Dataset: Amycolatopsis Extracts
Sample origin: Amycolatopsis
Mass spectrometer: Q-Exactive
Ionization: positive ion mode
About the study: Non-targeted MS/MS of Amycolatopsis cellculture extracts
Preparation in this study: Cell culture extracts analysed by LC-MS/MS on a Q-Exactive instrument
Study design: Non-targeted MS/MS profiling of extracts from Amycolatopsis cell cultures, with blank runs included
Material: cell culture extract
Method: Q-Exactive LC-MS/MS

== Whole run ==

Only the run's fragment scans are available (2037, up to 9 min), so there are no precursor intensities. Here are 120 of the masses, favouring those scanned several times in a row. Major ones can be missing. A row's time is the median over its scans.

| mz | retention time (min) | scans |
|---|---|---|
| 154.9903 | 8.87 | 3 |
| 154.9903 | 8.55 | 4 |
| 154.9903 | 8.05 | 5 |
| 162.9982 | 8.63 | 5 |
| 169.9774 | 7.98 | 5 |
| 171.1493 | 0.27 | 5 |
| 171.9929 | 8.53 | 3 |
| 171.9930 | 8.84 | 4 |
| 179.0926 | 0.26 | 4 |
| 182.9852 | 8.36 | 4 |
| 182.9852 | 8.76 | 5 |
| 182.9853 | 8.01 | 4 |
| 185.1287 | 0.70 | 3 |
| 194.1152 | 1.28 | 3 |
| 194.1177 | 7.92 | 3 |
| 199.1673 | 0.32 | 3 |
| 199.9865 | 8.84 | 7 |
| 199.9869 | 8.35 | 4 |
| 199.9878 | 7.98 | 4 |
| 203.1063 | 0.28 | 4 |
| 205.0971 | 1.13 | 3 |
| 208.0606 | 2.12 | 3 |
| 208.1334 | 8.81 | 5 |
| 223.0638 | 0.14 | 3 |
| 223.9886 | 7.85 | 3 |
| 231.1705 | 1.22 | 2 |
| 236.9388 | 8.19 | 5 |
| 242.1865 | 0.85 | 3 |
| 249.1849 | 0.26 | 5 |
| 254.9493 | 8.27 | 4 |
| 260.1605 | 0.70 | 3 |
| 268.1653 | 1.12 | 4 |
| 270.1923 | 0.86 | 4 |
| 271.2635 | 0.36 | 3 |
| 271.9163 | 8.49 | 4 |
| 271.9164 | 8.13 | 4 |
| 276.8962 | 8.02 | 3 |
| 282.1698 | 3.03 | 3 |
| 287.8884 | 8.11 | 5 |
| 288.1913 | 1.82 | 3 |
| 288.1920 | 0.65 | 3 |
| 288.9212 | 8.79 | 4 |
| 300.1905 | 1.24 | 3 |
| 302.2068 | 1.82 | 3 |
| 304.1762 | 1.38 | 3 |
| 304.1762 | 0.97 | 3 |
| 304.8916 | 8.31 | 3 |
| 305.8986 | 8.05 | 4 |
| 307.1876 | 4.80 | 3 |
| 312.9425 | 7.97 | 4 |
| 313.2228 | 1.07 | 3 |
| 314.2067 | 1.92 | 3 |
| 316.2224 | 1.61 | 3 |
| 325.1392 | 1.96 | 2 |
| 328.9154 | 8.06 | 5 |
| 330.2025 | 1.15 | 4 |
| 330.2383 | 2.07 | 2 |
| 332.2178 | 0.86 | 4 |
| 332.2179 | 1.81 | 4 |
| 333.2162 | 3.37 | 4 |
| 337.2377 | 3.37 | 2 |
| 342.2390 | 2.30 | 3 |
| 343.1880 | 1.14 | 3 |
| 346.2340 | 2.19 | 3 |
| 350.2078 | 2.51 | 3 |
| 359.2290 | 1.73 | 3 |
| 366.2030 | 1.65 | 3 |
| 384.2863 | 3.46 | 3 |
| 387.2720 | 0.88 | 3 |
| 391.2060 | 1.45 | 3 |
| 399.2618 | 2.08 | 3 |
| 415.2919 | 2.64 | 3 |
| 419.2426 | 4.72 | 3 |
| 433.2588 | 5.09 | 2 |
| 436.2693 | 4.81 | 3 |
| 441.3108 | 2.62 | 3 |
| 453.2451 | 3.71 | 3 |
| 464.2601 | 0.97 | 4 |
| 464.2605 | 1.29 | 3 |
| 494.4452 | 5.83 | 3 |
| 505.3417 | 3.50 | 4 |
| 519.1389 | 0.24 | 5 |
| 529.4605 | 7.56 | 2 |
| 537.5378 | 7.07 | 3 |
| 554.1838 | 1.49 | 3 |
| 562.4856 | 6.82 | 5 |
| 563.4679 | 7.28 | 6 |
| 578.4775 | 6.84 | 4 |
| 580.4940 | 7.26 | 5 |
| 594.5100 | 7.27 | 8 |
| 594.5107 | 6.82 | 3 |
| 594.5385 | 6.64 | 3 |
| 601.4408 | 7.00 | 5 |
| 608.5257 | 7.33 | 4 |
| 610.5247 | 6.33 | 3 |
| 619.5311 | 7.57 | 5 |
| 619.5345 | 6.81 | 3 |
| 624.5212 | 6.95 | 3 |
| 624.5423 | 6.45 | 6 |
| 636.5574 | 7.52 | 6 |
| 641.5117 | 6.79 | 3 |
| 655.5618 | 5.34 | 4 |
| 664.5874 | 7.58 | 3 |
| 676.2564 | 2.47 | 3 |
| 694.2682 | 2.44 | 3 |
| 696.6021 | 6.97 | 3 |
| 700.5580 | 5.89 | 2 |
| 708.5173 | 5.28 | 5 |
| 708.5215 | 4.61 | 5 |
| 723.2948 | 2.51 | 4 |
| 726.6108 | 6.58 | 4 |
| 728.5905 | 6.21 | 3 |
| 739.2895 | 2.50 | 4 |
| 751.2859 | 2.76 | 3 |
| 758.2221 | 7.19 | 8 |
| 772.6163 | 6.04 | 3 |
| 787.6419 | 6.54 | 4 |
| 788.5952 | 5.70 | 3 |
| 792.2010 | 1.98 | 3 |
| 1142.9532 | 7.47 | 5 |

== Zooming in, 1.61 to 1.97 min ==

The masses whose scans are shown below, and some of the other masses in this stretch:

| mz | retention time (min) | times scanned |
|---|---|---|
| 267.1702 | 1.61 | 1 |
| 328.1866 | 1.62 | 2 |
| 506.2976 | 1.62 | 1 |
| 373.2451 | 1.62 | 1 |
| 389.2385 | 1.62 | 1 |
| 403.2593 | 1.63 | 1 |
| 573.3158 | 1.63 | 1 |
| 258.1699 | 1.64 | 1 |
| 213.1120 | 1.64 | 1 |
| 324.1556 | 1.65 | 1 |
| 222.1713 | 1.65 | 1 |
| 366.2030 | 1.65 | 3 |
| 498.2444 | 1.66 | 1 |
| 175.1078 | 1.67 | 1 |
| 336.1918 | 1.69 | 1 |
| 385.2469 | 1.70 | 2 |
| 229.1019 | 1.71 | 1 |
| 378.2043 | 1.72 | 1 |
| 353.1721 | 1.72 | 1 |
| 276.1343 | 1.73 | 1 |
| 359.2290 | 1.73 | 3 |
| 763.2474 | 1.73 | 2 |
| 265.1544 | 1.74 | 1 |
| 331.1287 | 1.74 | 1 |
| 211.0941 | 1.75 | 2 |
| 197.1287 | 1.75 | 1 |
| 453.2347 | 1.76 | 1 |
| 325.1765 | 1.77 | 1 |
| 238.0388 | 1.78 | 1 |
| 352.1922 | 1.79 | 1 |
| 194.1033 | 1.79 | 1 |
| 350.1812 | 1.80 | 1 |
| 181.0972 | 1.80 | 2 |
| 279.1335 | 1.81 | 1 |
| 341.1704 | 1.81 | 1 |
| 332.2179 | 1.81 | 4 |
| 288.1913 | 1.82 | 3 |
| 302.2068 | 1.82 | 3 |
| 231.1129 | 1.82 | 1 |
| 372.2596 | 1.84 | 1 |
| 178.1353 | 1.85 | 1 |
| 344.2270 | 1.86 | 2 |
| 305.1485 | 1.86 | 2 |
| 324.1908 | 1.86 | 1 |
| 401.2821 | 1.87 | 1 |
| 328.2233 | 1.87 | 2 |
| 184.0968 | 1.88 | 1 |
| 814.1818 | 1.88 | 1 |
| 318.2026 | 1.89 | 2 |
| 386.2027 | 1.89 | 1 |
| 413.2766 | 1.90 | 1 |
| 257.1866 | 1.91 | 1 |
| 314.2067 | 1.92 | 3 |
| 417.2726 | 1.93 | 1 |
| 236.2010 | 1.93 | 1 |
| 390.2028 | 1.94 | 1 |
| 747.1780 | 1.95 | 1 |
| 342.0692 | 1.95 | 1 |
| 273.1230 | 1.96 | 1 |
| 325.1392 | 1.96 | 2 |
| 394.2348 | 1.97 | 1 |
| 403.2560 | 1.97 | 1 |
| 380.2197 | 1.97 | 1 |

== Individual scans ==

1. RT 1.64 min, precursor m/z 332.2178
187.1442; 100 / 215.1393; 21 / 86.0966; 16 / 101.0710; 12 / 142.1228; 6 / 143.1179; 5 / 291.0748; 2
Likely formula C15H29N3O5 ([M+H]+, ion C15H30N3O5+). Estimated probability 0.99. Likely class: Carboxylic acids and derivatives.
Peak formulas, by exact mass:
- 86.0966 C5H12N+
- 101.0710 C4H9N2O+
- 142.1228 C8H16NO+
- 143.1179 C7H15N2O+
- 187.1442 C9H19N2O2+
- 215.1393 C10H19N2O3+
Ranked candidates for C15H29N3O5 [M+H]+:
- Thr-Leu-Val, CC(C)CC(NC(=O)C(N)C(C)O)C(=O)NC(C(=O)O)C(C)C, p=0.16
- Thr-Ile-Val, CCC(C)C(NC(=O)C(N)C(C)O)C(=O)NC(C(=O)O)C(C)C, p=0.11
- not listed, p=0.73

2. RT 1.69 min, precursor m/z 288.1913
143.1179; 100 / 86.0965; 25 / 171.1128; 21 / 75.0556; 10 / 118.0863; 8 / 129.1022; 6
Likely formula C13H25N3O4 ([M+H]+, ion C13H26N3O4+). Estimated probability 0.98.
Peak formulas, by exact mass:
- 75.0556 C2H7N2O+
- 86.0965 C5H12N+
- 118.0863 C5H12NO2+
- 129.1022 C6H13N2O+
- 143.1179 C7H15N2O+
- 171.1128 C8H15N2O2+
Ranked candidates for C13H25N3O4 [M+H]+:
- Gly-Ile-Val, CCC(C)C(NC(=O)CN)C(=O)NC(C(=O)O)C(C)C, p=0.23
- Gly-Leu-Val, CC(C)CC(NC(=O)CN)C(=O)NC(C(=O)O)C(C)C, p=0.07
- not listed, p=0.70

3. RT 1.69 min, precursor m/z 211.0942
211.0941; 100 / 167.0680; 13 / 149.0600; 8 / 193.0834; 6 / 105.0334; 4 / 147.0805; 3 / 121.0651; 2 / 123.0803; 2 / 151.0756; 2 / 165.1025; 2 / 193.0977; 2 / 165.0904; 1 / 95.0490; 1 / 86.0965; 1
Composition C9H16NaO4+; not identified further. Estimated probability 0.94.
Peak formulas, by exact mass:
- 95.0490 C6H7O+
- 105.0334 C7H5O+
- 121.0651 C8H9O+
- 123.0803 C8H11O+
- 151.0756 C9H11O2+
- 167.0680 C7H12NaO3+
- 193.0834 C9H14NaO3+
- 211.0941 precursor

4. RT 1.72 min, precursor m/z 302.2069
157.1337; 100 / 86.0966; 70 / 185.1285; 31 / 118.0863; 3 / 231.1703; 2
Tentatively Ala-Ile-Val, CCC(C)C(NC(=O)C(C)N)C(=O)NC(C(=O)O)C(C)C or a related isomer (C14H27N3O4, [M+H]+). Estimated probability 0.59.
Peak formulas, by exact mass:
- 86.0966 C5H12N+
- 157.1337 C8H17N2O+
- 185.1285 C9H17N2O2+

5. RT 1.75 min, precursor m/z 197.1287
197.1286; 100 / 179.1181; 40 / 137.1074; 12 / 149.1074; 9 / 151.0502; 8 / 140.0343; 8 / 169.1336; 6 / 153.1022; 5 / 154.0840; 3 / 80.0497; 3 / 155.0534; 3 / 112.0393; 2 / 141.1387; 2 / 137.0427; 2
Composition C10H17N2O2+; not identified further. Estimated probability 1.00.
Peak formulas, by exact mass:
- 80.0497 C5H6N+
- 112.0393 C5H6NO2+
- 137.1074 C8H13N2+
- 141.1387 C8H17N2+
- 149.1074 C9H13N2+
- 153.1022 C8H13N2O+
- 169.1336 C9H17N2O+
- 179.1181 C10H15N2O+
- 197.1286 precursor

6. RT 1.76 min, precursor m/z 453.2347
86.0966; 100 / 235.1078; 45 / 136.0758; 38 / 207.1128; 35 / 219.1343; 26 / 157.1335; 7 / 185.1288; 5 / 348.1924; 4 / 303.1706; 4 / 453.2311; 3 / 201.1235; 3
Likely formula C21H32N4O7 ([M+H]+, ion C21H33N4O7+). Estimated probability 1.00. Likely class: Polypeptides.
Peak formulas, by exact mass:
- 86.0966 C5H12N+
- 136.0758 C8H10NO+
- 157.1335 C8H17N2O+
- 185.1288 C9H17N2O2+
- 207.1128 C11H15N2O2+
- 219.1343 C9H19N2O4+
- 235.1078 C12H15N2O3+
- 348.1924 C18H26N3O4+
- 453.2311 precursor

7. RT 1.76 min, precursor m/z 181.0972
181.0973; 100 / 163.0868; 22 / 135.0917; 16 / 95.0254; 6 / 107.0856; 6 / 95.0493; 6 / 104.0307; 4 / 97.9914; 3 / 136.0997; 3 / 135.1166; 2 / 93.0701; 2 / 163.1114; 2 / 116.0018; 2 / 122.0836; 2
Composition C9H13N2O2+; not identified further. Estimated probability 1.00.
Peak formulas, by exact mass:
- 93.0701 C7H9+
- 95.0493 C6H7O+
- 107.0856 C8H11+
- 135.0917 C8H11N2+
- 136.0997 C8H12N2+•
- 163.0868 C9H11N2O+
- 181.0973 precursor

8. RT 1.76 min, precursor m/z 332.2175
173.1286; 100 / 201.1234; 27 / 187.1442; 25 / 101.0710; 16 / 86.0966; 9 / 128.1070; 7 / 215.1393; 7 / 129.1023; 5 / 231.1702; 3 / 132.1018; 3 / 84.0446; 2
Likely formula C15H29N3O5 ([M+H]+, ion C15H30N3O5+). Estimated probability 0.96.
Peak formulas, by exact mass:
- 86.0966 C5H12N+
- 101.0710 C4H9N2O+
- 128.1070 C7H14NO+
- 129.1023 C6H13N2O+
- 173.1286 C8H17N2O2+
- 187.1442 C9H19N2O2+
- 201.1234 C9H17N2O3+
- 215.1393 C10H19N2O3+
Ranked candidates for C15H29N3O5 [M+H]+:
- Thr-Val-Leu, CC(C)CC(NC(=O)C(NC(=O)C(N)C(C)O)C(C)C)C(=O)O, p=0.21
- Thr-Val-Ile, CCC(C)C(NC(=O)C(NC(=O)C(N)C(C)O)C(C)C)C(=O)O, p=0.09
- not listed, p=0.70

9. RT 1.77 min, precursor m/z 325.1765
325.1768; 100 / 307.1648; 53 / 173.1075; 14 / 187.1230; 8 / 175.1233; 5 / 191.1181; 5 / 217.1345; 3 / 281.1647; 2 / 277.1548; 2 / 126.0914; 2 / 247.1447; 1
Likely formula C16H24N2O5 ([M+H]+, ion C16H25N2O5+). Estimated probability 0.75.
Peak formulas, by exact mass:
- 173.1075 C11H13N2+
- 175.1233 C11H15N2+
- 187.1230 C12H15N2+
- 191.1181 C11H15N2O+
- 217.1345 C13H17N2O+
- 307.1648 C16H23N2O4+
- 325.1768 precursor

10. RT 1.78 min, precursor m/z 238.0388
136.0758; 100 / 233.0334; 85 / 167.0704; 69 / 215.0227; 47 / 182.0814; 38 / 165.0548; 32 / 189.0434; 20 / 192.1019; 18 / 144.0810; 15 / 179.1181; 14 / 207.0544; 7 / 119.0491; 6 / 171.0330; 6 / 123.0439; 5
No annotation.

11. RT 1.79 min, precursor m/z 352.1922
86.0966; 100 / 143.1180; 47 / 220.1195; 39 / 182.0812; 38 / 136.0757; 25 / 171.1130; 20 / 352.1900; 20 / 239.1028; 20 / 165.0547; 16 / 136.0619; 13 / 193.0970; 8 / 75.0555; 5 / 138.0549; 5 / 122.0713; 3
Low-mass fragments fit 171.1130 C8H15N2O2+, 143.1180 C7H15N2O+, 136.0757 C8H10NO+, 136.0619 C5H6N5+, 86.0966 C5H12N+.

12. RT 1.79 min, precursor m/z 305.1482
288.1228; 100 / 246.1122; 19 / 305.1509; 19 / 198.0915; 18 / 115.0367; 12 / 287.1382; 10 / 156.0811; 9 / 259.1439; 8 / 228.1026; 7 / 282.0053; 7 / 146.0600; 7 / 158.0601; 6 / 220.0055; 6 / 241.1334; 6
Tentative composition C16H21N2O4+. This scan alone may not settle the call. Estimated probability 0.72.
Peak formulas, by exact mass:
- 146.0600 C9H8NO+
- 156.0811 C11H10N+
- 158.0601 C10H8NO+
- 198.0915 C13H12NO+
- 228.1026 C14H14NO2+
- 241.1334 C15H17N2O+
- 246.1122 C14H16NO3+
- 259.1439 C15H19N2O2+
- 287.1382 C16H19N2O3+
- 288.1228 C16H18NO4+
- 305.1509 precursor
Ranked candidates for C16H20N2O4 [M+H]+:
- CC(=O)N1CCCC1C(=O)NC(Cc1ccccc1)C(=O)O, p=0.14
- CC(=O)NC(Cc1ccccc1)C(=O)N1CCCC1C(=O)O, p=0.03
- not listed, p=0.83

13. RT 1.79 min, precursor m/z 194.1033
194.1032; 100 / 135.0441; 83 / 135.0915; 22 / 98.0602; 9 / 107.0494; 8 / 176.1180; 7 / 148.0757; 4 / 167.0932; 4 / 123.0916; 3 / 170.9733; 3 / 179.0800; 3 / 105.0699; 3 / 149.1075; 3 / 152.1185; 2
Low-mass fragments fit 135.0915 C8H11N2+.

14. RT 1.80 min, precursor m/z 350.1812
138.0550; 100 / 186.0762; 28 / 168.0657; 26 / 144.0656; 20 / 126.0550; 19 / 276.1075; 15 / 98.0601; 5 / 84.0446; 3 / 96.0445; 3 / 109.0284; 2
Likely formula C15H27NO8 ([M+H]+, ion C15H28NO8+). Estimated probability 0.99. Likely class: Organooxygen compounds.
Peak formulas, by exact mass:
- 98.0601 C5H8NO+
- 126.0550 C6H8NO2+
- 138.0550 C7H8NO2+
- 144.0656 C6H10NO3+
- 168.0657 C8H10NO3+
- 186.0762 C8H12NO4+
- 276.1075 C11H18NO7+

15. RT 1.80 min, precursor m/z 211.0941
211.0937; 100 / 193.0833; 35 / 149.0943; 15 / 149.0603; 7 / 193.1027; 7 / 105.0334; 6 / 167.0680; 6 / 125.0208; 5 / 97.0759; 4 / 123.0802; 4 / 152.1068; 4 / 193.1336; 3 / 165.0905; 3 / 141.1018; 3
Composition C9H16NaO4+; not identified further. Estimated probability 0.97.
Peak formulas, by exact mass:
- 105.0334 C7H5O+
- 123.0802 C8H11O+
- 125.0208 C4H6NaO3+
- 149.0943 C8H14NaO+
- 167.0680 C7H12NaO3+
- 193.0833 C9H14NaO3+
- 211.0937 precursor

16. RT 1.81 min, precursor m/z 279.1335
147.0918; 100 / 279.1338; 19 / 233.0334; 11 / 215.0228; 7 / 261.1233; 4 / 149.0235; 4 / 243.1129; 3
[M+H]+ of C14H18N2O4, probably alpha-ribazole, Cc1cc2ncn(C3OC(CO)C(O)C3O)c2cc1C. Estimated probability 0.80. Likely class: Nucleoside and nucleotide analogues.
Peak formulas, by exact mass:
- 147.0918 C9H11N2+ (piece *n1cnc2cc(C)c(C)cc21)
- 149.0235 C8H5O3+
- 261.1233 C14H17N2O3+
- 279.1338 precursor
Ranked candidates for C14H18N2O4 [M+H]+:
- alpha-ribazole, Cc1cc2ncn(C3OC(CO)C(O)C3O)c2cc1C, p=0.80
- not listed, p=0.20

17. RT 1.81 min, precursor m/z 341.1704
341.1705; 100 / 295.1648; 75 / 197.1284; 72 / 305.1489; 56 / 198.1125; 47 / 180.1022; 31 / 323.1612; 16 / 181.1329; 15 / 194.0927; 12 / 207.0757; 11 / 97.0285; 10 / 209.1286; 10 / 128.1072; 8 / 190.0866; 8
Composition C16H25N2O6+; not identified further. Estimated probability 1.00.
Peak formulas, by exact mass:
- 97.0285 C5H5O2+
- 128.1072 C7H14NO+
- 180.1022 C10H14NO2+
- 181.1329 C10H17N2O+
- 190.0866 C11H12NO2+
- 197.1284 C10H17N2O2+
- 198.1125 C10H16NO3+
- 207.0757 C10H11N2O3+
- 209.1286 C11H17N2O2+
- 295.1648 C15H23N2O4+
- 305.1489 C16H21N2O4+
- 323.1612 C16H23N2O5+
- 341.1705 precursor
Ranked candidates for C16H24N2O6 [M+H]+:
- Miridesap, O=C(O)C1CCCN1C(=O)CCCCC(=O)N1CCCC1C(=O)O, p=0.18
- not listed, p=0.82

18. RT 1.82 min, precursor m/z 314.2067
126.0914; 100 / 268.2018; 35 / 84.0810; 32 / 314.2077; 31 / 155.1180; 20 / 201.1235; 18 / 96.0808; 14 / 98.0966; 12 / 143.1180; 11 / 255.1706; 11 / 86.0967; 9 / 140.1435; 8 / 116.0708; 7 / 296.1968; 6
Likely formula C15H27N3O4 ([M+H]+, ion C15H28N3O4+). Estimated probability 0.81.
Peak formulas, by exact mass:
- 84.0810 C5H10N+
- 86.0967 C5H12N+
- 96.0808 C6H10N+
- 98.0966 C6H12N+
- 116.0708 C5H10NO2+
- 126.0914 C7H12NO+
- 140.1435 C9H18N+
- 143.1180 C7H15N2O+
- 155.1180 C8H15N2O+
- 201.1235 C9H17N2O3+
- 255.1706 C13H23N2O3+
- 268.2018 C14H26N3O2+
- 296.1968 C15H26N3O3+
- 314.2077 precursor

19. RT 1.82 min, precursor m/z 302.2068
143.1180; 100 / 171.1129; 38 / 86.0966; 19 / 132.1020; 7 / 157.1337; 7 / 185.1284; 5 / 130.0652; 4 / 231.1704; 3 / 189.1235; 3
Likely formula C14H27N3O4 ([M+H]+, ion C14H28N3O4+). Estimated probability 0.99.
Peak formulas, by exact mass:
- 86.0966 C5H12N+
- 132.1020 C6H14NO2+
- 143.1180 C7H15N2O+
- 157.1337 C8H17N2O+
- 171.1129 C8H15N2O2+
- 185.1284 C9H17N2O2+
Ranked candidates for C14H27N3O4 [M+H]+:
- Ala-Val-Leu, CC(C)CC(NC(=O)C(NC(=O)C(C)N)C(C)C)C(=O)O, p=0.09
- Ala-Val-Ile, CCC(C)C(NC(=O)C(NC(=O)C(C)N)C(C)C)C(=O)O, p=0.06
- not listed, p=0.85

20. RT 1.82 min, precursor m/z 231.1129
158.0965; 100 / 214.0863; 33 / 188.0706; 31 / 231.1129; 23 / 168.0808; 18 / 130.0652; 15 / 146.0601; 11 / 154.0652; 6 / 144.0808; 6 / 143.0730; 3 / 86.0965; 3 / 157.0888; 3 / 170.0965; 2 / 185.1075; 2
Putatively Tetrahydroharman-3-carboxylic acid (C13H14N2O2, [M+H]+): CC1NC(C(=O)O)Cc2c1[nH]c1ccccc21.
Peak formulas, by exact mass:
- 130.0652 C9H8N+ indolylmethyl (quinolinium)
- 144.0808 C10H10N+
- 146.0601 C9H8NO+
- 154.0652 C11H8N+
- 158.0965 C11H12N+
- 168.0808 C12H10N+
- 170.0965 C12H12N+
- 185.1075 C12H13N2+
- 188.0706 C11H10NO2+
- 214.0863 C13H12NO2+
- 231.1129 precursor

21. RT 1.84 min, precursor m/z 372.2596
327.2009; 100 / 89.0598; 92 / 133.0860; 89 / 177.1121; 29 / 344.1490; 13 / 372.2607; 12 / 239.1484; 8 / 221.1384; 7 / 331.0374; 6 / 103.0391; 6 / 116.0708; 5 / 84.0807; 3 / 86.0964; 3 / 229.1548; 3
Likely formula C16H34O8 ([M+NH4]+, ion C16H38NO8+). Estimated probability 0.93. Likely class: Organooxygen compounds.
Peak formulas, by exact mass:
- 89.0598 C4H9O2+
- 103.0391 C4H7O3+
- 133.0860 C6H13O3+
- 177.1121 C8H17O4+
- 239.1484 C10H23O6+
- 327.2009 C14H31O8+
- 372.2607 precursor
Ranked candidates for C16H34O8 [M+NH4]+:
- CCOCCOCCOCCOCCOCCOCCOCCO, p=0.20
- not listed, p=0.80

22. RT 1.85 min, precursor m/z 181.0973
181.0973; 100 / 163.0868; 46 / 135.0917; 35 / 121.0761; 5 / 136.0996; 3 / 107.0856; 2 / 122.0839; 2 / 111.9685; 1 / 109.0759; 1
Composition C9H13N2O2+; not identified further. Estimated probability 1.00.
Peak formulas, by exact mass:
- 107.0856 C8H11+
- 121.0761 C7H9N2+
- 135.0917 C8H11N2+
- 163.0868 C9H11N2O+
- 181.0973 precursor

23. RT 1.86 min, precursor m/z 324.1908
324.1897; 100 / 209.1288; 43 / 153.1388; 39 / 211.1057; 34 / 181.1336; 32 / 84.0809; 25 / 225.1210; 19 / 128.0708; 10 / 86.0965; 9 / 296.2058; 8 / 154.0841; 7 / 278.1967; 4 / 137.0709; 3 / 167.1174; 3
Low-mass fragments fit 153.1388 C9H17N2+, 137.0709 C7H9N2O+, 128.0708 C6H10NO2+, 86.0965 C5H12N+, 84.0809 C5H10N+.

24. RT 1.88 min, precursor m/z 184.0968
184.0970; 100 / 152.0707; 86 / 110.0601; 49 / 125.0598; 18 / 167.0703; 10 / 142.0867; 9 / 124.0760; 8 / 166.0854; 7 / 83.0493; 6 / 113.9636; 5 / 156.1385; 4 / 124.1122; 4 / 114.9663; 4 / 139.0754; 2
Likely formula C9H13NO3 ([M+H]+, ion C9H14NO3+). Estimated probability 0.78.
Peak formulas, by exact mass:
- 83.0493 C5H7O+
- 110.0601 C6H8NO+
- 124.0760 C7H10NO+
- 125.0598 C7H9O2+
- 142.0867 C7H12NO2+
- 152.0707 C8H10NO2+
- 167.0703 C9H11O3+
- 184.0970 precursor

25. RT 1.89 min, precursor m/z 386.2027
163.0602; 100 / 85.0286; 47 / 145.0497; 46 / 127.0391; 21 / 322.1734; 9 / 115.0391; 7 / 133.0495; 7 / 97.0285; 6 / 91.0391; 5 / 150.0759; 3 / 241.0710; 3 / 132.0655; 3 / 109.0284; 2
Likely formula C15H28O10 ([M+NH4]+, ion C15H32NO10+). Estimated probability 0.96.
Peak formulas, by exact mass:
- 85.0286 C4H5O2+
- 91.0391 C3H7O3+
- 97.0285 C5H5O2+
- 115.0391 C5H7O3+
- 127.0391 C6H7O3+
- 133.0495 C5H9O4+
- 145.0497 C6H9O4+
- 163.0602 C6H11O5+
Ranked candidates for C15H28O10 [M+NH4]+:
- CCCCOC1OC(COC2OCC(O)C(O)C2O)C(O)C(O)C1O (in silico), p=0.07
- CCC(C)OC1OC(COC2OCC(O)C(O)C2O)C(O)C(O)C1O (in silico), p=0.05
- CC(C)COC1OC(COC2OCC(O)C(O)C2O)C(O)C(O)C1O (in silico), p=0.04
- not listed, p=0.84

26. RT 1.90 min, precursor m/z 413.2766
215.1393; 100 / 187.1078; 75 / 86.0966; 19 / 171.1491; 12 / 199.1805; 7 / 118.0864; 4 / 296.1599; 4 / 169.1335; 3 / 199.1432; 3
Likely formula C20H36N4O5 ([M+H]+, ion C20H37N4O5+). Estimated probability 0.98. Likely class: Polypeptides.
Peak formulas, by exact mass:
- 86.0966 C5H12N+
- 118.0864 C5H12NO2+
- 171.1491 C9H19N2O+
- 187.1078 C8H15N2O3+
- 199.1805 C11H23N2O+
- 215.1393 C10H19N2O3+

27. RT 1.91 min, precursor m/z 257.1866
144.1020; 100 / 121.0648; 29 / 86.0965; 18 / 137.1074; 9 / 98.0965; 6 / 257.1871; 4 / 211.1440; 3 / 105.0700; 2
Likely formula C13H24N2O3 ([M+H]+, ion C13H25N2O3+). Estimated probability 0.84. Likely class: Carboxylic acids and derivatives.
Peak formulas, by exact mass:
- 86.0965 C5H12N+
- 98.0965 C6H12N+
- 121.0648 C8H9O+
- 137.1074 C8H13N2+
- 144.1020 C7H14NO2+
- 257.1871 precursor
Ranked candidates for C13H24N2O3 [M+H]+:
- 1-(2-amino-4-methylpentanoyl)azepane-2-carboxylic acid, CC(C)CC(N)C(=O)N1CCCCCC1C(=O)O, p=0.10
- not listed, p=0.90

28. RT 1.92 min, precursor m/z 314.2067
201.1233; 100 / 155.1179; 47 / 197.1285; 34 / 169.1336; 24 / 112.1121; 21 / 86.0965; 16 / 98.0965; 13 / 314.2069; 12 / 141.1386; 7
Likely formula C15H27N3O4 ([M+H]+, ion C15H28N3O4+). Estimated probability 0.71. Likely class: Carboxylic acids and derivatives.
Peak formulas, by exact mass:
- 86.0965 C5H12N+
- 98.0965 C6H12N+
- 112.1121 C7H14N+
- 141.1386 C8H17N2+
- 155.1179 C8H15N2O+
- 169.1336 C9H17N2O+
- 197.1285 C10H17N2O2+
- 201.1233 C9H17N2O3+
- 314.2069 precursor

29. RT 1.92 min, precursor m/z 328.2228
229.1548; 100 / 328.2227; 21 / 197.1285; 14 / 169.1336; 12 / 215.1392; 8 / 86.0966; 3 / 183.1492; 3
Tentatively Diprotin B, CC(C)CC(NC(=O)C1CCCN1C(=O)C(N)C(C)C)C(=O)O or a related isomer (C16H29N3O4, [M+H]+). Estimated probability 0.53. Likely class: Carboxylic acids and derivatives.
Peak formulas, by exact mass:
- 169.1336 C9H17N2O+
- 197.1285 C10H17N2O2+
- 215.1392 C10H19N2O3+
- 229.1548 C11H21N2O3+
- 328.2227 precursor
Ranked candidates for C16H29N3O4 [M+H]+:
- Diprotin B, CC(C)CC(NC(=O)C1CCCN1C(=O)C(N)C(C)C)C(=O)O, p=0.47
- CCC(C)C(NC(=O)C1CCCN1C(=O)C(N)C(C)C)C(=O)O, p=0.31
- not listed, p=0.22

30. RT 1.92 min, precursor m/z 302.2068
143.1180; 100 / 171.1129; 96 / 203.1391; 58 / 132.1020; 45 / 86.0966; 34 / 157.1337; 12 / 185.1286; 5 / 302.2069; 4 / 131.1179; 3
Likely formula C14H27N3O4 ([M+H]+, ion C14H28N3O4+). Estimated probability 1.00. Likely class: Polypeptides.
Peak formulas, by exact mass:
- 86.0966 C5H12N+
- 132.1020 C6H14NO2+
- 143.1180 C7H15N2O+
- 157.1337 C8H17N2O+
- 171.1129 C8H15N2O2+
- 185.1286 C9H17N2O2+
- 203.1391 C9H19N2O3+
- 302.2069 precursor
Ranked candidates for C14H27N3O4 [M+H]+:
- Val-Ala-Ile, CCC(C)C(NC(=O)C(C)NC(=O)C(N)C(C)C)C(=O)O, p=0.12
- Val-Ala-Leu, CC(C)CC(NC(=O)C(C)NC(=O)C(N)C(C)C)C(=O)O, p=0.09
- not listed, p=0.79

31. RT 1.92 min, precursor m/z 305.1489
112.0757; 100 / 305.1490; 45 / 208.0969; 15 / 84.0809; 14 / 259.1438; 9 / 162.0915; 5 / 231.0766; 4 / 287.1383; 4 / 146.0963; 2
Likely formula C16H20N2O4 ([M+H]+, ion C16H21N2O4+). Estimated probability 0.95.
Peak formulas, by exact mass:
- 84.0809 C5H10N+
- 112.0757 C6H10NO+
- 162.0915 C10H12NO+
- 208.0969 C11H14NO3+
- 259.1438 C15H19N2O2+
- 305.1490 precursor
Ranked candidates for C16H20N2O4 [M+H]+:
- CC(=O)N1CCCC1C(=O)NC(Cc1ccccc1)C(=O)O, p=0.23
- CC(=O)NC(Cc1ccccc1)C(=O)N1CCCC1C(=O)O, p=0.04
- not listed, p=0.73

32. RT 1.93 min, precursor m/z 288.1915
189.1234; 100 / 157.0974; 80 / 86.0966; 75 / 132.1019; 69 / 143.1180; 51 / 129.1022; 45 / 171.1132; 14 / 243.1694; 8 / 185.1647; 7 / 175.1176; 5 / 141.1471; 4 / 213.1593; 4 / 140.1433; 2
Likely formula C13H25N3O4 ([M+H]+, ion C13H26N3O4+). Estimated probability 0.99.
Peak formulas, by exact mass:
- 86.0966 C5H12N+
- 129.1022 C6H13N2O+
- 132.1019 C6H14NO2+
- 143.1180 C7H15N2O+
- 157.0974 C7H13N2O2+
- 171.1132 C8H15N2O2+
- 185.1647 C10H21N2O+
- 189.1234 C8H17N2O3+
- 243.1694 C12H23N2O3+
Ranked candidates for C13H25N3O4 [M+H]+:
- Val-Gly-Leu, CC(C)CC(NC(=O)CNC(=O)C(N)C(C)C)C(=O)O, p=0.23
- Val-Gly-Ile, CCC(C)C(NC(=O)CNC(=O)C(N)C(C)C)C(=O)O, p=0.16
- not listed, p=0.61

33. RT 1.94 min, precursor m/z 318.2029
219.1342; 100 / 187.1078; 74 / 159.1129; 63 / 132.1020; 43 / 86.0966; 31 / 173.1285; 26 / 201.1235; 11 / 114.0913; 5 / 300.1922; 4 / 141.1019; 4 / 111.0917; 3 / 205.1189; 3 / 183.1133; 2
Likely formula C14H27N3O5 ([M+H]+, ion C14H28N3O5+). Estimated probability 1.00. Likely class: Polypeptides.
Peak formulas, by exact mass:
- 86.0966 C5H12N+
- 114.0913 C6H12NO+
- 132.1020 C6H14NO2+
- 141.1019 C7H13N2O+
- 159.1129 C7H15N2O2+
- 173.1285 C8H17N2O2+
- 187.1078 C8H15N2O3+
- 201.1235 C9H17N2O3+
- 219.1342 C9H19N2O4+
- 300.1922 C14H26N3O4+

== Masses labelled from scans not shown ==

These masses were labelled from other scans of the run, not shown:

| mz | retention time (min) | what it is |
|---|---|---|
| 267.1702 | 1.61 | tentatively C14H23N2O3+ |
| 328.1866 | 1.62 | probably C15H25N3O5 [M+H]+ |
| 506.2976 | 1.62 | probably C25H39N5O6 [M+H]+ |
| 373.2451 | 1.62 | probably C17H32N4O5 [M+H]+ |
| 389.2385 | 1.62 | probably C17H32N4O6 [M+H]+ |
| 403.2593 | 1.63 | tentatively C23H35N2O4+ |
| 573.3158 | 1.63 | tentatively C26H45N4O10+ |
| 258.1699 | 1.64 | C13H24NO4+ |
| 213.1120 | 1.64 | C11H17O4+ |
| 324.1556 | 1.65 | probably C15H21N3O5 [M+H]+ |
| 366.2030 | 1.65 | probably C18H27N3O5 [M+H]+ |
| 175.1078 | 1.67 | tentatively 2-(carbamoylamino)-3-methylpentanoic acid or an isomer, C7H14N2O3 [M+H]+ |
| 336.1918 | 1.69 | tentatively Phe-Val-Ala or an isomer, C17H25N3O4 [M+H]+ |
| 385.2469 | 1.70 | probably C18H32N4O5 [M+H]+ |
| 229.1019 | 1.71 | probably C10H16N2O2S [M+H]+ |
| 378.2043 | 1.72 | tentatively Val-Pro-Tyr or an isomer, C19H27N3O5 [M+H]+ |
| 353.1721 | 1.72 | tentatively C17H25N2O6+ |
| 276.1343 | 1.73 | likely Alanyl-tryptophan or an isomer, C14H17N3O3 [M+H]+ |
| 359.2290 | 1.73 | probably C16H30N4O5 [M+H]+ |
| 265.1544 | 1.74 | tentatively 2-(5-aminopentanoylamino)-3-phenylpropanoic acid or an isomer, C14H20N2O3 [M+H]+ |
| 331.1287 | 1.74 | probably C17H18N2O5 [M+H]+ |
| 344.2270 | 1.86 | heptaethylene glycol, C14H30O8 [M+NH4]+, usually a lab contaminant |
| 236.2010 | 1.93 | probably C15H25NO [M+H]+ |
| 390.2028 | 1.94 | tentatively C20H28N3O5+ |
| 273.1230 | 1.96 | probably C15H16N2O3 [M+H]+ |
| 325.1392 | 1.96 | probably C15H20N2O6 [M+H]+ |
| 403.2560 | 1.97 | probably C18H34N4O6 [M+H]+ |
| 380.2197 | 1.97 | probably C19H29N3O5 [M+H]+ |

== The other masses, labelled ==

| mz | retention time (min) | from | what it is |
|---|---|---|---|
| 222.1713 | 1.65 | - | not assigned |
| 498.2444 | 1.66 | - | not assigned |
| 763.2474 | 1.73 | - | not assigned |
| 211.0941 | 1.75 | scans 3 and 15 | C9H16NaO4+ |
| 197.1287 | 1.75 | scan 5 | C10H17N2O2+ |
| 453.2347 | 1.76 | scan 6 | probably C21H32N4O7 [M+H]+ |
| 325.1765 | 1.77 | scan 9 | probably C16H24N2O5 [M+H]+ |
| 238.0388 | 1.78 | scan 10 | not assigned |
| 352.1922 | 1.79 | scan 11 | not assigned |
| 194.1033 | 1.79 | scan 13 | not assigned |
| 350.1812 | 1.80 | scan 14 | probably C15H27NO8 [M+H]+ |
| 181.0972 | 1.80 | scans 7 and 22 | C9H13N2O2+ |
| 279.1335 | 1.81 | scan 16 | likely alpha-ribazole, C14H18N2O4 [M+H]+ |
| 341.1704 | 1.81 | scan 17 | C16H25N2O6+ |
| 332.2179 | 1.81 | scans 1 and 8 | probably C15H29N3O5 [M+H]+ |
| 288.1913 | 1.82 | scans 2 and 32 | probably C13H25N3O4 [M+H]+ |
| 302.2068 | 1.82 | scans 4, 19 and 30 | tentatively Ala-Ile-Val or an isomer, C14H27N3O4 [M+H]+ |
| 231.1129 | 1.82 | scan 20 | putatively Tetrahydroharman-3-carboxylic acid, C13H14N2O2 [M+H]+ |
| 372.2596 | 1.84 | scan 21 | probably C16H34O8 [M+NH4]+ |
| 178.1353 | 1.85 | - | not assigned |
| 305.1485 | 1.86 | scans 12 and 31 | probably C16H20N2O4 [M+H]+ |
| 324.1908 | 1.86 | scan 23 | not assigned |
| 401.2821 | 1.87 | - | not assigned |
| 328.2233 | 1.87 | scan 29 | tentatively Diprotin B or an isomer, C16H29N3O4 [M+H]+ |
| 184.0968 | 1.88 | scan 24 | probably C9H13NO3 [M+H]+ |
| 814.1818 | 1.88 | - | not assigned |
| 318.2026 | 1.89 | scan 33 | probably C14H27N3O5 [M+H]+ |
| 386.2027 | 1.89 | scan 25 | probably C15H28O10 [M+NH4]+ |
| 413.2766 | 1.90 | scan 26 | probably C20H36N4O5 [M+H]+ |
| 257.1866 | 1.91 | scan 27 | probably C13H24N2O3 [M+H]+ |
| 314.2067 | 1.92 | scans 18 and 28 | probably C15H27N3O4 [M+H]+ |
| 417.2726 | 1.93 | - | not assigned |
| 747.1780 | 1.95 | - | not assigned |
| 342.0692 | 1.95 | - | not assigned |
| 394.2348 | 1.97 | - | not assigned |